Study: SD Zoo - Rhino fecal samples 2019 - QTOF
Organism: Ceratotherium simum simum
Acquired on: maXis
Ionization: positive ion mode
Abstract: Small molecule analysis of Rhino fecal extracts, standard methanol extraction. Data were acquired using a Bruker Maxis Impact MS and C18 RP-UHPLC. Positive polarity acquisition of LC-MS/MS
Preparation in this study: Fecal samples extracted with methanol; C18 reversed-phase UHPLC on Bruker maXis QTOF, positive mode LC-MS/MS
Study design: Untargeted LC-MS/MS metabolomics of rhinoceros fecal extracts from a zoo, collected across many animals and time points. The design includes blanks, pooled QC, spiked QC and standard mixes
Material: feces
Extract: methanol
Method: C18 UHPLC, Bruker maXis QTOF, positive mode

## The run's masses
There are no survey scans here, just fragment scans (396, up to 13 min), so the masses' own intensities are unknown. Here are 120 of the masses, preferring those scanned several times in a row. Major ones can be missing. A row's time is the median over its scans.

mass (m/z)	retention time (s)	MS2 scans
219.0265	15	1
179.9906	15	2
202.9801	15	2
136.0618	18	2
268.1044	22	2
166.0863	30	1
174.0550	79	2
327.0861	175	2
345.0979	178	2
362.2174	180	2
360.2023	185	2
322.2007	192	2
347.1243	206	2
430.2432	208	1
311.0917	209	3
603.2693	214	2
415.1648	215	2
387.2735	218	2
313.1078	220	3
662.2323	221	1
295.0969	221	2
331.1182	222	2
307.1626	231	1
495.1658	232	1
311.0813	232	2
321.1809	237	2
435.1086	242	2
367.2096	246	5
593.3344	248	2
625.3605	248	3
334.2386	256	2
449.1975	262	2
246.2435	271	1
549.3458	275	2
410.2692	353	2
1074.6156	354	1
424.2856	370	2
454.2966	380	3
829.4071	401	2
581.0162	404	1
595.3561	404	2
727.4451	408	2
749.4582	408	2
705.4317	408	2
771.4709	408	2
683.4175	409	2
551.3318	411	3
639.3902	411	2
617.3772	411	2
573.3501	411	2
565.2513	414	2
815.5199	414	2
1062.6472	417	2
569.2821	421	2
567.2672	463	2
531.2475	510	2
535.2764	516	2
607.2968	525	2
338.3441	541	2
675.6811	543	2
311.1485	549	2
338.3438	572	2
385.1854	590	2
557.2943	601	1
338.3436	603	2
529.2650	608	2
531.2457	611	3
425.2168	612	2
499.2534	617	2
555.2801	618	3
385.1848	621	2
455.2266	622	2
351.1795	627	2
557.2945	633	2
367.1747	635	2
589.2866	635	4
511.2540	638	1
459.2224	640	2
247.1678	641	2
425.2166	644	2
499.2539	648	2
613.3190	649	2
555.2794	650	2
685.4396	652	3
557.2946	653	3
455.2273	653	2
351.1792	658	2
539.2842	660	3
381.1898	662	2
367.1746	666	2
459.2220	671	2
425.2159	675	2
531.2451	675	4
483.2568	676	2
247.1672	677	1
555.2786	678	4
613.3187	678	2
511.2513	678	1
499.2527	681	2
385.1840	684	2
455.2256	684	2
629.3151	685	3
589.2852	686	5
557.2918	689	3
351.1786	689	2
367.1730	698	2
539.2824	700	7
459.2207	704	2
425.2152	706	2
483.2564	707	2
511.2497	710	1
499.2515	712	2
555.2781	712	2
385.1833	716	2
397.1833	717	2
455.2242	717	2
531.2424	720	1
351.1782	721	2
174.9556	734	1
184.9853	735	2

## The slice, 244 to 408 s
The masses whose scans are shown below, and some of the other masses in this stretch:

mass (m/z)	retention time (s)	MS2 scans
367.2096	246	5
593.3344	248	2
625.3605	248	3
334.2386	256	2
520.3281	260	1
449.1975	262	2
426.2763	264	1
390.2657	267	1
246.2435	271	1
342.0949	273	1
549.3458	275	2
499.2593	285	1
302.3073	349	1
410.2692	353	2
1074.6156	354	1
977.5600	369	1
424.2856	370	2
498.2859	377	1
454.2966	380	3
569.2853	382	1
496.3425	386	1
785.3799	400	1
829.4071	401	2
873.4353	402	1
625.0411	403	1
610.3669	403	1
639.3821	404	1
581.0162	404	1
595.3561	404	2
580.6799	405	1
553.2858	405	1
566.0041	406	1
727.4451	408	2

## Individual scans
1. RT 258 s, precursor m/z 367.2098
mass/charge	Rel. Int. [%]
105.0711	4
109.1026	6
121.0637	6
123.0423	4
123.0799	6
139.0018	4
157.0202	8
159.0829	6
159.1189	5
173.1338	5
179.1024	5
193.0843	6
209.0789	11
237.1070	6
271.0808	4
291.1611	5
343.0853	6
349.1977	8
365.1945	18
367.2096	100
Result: Composition C18H32NaO6+; not identified further. A better scan would help confirm this.

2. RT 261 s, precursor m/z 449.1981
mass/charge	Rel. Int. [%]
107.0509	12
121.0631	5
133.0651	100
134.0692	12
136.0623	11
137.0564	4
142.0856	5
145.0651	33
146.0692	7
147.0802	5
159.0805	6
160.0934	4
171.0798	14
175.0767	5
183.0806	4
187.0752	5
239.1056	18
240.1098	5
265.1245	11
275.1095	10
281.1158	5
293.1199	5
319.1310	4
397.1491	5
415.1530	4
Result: Likely formula C27H28O6 ([M+H]+, ion C27H29O6+).
Fragment ions:
  m/z 133.0651 C9H9O+
  m/z 145.0651 C10H9O+
  m/z 147.0802 C10H11O+
  m/z 159.0805 C11H11O+
  m/z 171.0798 C12H11O+
  m/z 175.0767 C11H11O2+
  m/z 183.0806 C13H11O+
  m/z 187.0752 C12H11O2+
  m/z 239.1056 C16H15O2+
  m/z 265.1245 C18H17O2+
  m/z 281.1158 C18H17O3+
  m/z 319.1310 C21H19O3+
  m/z 415.1530 C26H23O5+

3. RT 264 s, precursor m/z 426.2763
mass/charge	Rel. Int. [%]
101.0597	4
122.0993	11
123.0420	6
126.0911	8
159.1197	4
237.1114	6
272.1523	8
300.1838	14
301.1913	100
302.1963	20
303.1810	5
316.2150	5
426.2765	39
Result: Ion formula probably C25H36N3O3+.
Fragment ions:
  m/z 101.0597 C5H9O2+
  m/z 126.0911 C7H12NO+
  m/z 301.1913 C18H25N2O2+
  m/z 426.2765 precursor

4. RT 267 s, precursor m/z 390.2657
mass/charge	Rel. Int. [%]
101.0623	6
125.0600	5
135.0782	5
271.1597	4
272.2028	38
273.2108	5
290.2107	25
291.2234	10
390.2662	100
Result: Likely formula C23H35NO4 ([M+H]+, ion C23H36NO4+). A better scan would help confirm this.
Fragment ions:
  m/z 125.0600 C7H9O2+
  m/z 272.2028 C18H26NO+
  m/z 290.2107 C18H28NO2+
  m/z 390.2662 precursor

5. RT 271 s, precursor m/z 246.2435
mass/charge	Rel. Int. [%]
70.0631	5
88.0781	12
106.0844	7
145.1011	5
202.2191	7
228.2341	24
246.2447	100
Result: Composition C14H32NO2+; not identified further. A better scan would help confirm this.

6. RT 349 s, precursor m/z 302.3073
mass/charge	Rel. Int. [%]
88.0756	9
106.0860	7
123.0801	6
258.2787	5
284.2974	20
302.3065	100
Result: Composition C18H40NO2+; not identified further.

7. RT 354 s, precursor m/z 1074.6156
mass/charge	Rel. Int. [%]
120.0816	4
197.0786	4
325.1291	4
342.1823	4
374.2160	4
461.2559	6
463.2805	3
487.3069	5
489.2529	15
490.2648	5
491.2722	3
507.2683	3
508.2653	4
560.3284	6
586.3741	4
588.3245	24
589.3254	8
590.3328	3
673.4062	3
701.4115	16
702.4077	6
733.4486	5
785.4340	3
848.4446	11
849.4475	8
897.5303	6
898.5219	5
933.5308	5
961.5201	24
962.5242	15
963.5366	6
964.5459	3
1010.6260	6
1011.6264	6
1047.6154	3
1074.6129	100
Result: Composition C56H84N9O10S+; not identified further. A better scan would help confirm this.
Fragment ions:
  m/z 120.0816 C8H10N+
  m/z 1011.6264 C56H83N8O9+ loss of HNOS
  m/z 1074.6129 precursor

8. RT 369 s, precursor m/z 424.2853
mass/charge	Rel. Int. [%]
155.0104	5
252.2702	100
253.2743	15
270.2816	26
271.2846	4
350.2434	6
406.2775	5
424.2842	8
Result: Ion formula probably C20H43NO6P+. A better scan would help confirm this.
Fragment ions:
  m/z 155.0104 C3H8O5P+
  m/z 252.2702 C17H34N+
  m/z 350.2434 C17H37NO4P+ loss of C3H6O2
  m/z 424.2842 precursor

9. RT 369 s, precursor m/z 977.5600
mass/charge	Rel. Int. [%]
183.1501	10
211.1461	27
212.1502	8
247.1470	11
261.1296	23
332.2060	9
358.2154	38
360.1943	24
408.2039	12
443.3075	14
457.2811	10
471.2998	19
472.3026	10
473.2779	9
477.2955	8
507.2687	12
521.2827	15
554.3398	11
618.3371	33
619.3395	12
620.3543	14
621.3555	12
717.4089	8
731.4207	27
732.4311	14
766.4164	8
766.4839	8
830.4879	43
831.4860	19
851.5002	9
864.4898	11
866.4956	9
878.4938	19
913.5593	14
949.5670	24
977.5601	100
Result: [M+H]+ of C51H76N8O9S; a weak lead is Cyclolinopeptide E, CCC(C)C1NC(=O)C(Cc2ccccc2)NC(=O)C(C(C)CC)NC(=O)C2CCCN2C(=O)C(Cc2ccccc2)NC(=O)C(C(C)C)NC(=O)C(C(C)CC)NC(=O)C(CC[S+](C)[O-])NC1=O or something close to it.
Fragment ions:
  m/z 183.1501 C10H19N2O+
  m/z 977.5601 precursor

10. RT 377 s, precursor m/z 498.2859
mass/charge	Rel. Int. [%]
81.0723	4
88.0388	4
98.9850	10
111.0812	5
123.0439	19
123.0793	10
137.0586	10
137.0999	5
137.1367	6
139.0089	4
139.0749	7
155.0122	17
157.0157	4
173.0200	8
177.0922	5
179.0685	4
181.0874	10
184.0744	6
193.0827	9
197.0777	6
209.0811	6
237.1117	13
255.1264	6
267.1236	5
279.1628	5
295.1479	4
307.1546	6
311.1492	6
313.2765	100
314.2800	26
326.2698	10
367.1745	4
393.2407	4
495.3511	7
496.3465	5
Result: Ion formula probably C22H45NO9P+.
Fragment ions:
  m/z 88.0388 C3H6NO2+
  m/z 98.9850 H4O4P+
  m/z 111.0812 C7H11O+
  m/z 123.0793 C8H11O+
  m/z 139.0749 C8H11O2+
  m/z 173.0200 C3H10O6P+
  m/z 177.0922 C11H13O2+
  m/z 267.1236 C14H19O5+
  m/z 313.2765 C19H37O3+
  m/z 326.2698 C19H36NO3+
  m/z 393.2407 C19H38O6P+

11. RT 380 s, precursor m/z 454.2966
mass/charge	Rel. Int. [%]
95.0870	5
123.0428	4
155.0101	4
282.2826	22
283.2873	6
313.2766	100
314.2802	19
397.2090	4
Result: Composition C21H45NO7P+; not identified further. A better scan would help confirm this.

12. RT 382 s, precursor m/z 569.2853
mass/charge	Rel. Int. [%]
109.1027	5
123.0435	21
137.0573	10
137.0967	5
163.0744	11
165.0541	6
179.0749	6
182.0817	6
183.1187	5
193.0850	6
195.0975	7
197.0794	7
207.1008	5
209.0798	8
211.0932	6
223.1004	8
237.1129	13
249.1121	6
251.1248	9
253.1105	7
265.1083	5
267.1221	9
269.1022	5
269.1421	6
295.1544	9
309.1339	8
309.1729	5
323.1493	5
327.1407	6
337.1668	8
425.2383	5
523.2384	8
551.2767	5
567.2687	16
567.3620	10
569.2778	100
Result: Neutral losses: H2O to 551.2767.

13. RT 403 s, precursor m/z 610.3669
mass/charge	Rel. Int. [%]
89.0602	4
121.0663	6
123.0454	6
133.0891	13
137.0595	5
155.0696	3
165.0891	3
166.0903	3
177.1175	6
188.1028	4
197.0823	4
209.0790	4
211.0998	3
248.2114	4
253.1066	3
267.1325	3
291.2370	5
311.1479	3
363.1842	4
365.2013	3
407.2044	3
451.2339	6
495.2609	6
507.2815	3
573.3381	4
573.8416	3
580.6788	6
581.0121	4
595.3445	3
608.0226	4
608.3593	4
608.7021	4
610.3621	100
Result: Small ions: 89.0602 C4H9O2+.

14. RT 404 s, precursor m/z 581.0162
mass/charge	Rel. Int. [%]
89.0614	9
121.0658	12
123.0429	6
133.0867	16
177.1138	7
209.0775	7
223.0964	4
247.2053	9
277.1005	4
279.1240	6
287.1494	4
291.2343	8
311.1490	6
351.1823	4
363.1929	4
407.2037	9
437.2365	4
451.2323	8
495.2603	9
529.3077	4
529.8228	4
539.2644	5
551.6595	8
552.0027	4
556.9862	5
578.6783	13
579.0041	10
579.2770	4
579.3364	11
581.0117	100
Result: Small ions: 133.0867 C6H13O3+.

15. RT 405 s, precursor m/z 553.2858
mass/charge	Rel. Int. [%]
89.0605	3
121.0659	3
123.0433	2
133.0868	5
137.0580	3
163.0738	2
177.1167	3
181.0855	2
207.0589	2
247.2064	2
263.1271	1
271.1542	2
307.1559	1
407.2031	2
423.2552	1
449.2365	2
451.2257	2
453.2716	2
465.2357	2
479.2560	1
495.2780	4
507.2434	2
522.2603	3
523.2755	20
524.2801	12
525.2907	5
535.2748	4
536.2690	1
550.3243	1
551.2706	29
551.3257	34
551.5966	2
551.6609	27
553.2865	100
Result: Neutral losses: H2O to 535.2748, CO to 525.2907, CH2O to 523.2755. Small ions: 89.0605 C4H9O2+.

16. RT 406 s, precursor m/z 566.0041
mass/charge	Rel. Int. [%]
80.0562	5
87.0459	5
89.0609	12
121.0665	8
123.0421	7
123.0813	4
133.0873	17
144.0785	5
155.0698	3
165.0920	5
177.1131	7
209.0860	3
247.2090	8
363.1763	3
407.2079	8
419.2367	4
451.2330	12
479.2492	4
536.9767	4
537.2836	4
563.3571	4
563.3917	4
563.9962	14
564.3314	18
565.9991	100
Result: Small ions: 123.0813 C8H11O+, 89.0609 C4H9O2+.

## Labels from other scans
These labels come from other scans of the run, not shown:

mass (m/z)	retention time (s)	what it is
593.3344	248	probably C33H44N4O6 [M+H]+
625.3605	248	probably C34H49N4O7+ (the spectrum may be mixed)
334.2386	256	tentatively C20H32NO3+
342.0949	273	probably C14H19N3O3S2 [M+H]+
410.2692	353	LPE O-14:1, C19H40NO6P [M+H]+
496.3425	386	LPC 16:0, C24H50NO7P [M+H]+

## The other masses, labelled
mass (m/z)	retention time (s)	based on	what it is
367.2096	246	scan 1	probably C18H32NaO6+
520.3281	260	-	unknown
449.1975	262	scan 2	probably C27H28O6 [M+H]+
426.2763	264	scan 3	tentatively C25H36N3O3+
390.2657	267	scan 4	probably C23H35NO4 [M+H]+
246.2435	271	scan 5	probably C14H32NO2+
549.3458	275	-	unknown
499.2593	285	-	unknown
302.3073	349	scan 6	probably C18H40NO2+
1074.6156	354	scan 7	probably C56H84N9O10S+
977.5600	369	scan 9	tentatively Cyclolinopeptide E or an isomer, C51H76N8O9S [M+H]+
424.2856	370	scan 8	tentatively C20H43NO6P+
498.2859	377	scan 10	tentatively C22H45NO9P+
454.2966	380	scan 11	probably C21H45NO7P+
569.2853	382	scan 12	unknown
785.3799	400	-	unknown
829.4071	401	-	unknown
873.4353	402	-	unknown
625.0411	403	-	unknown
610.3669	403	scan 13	unknown
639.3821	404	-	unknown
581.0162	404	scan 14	unknown
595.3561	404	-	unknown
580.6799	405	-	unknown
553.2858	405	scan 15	unknown
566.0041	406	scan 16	unknown
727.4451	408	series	likely a PEG-type polymer or detergent, one of a series 44.026 Da apart in neutral mass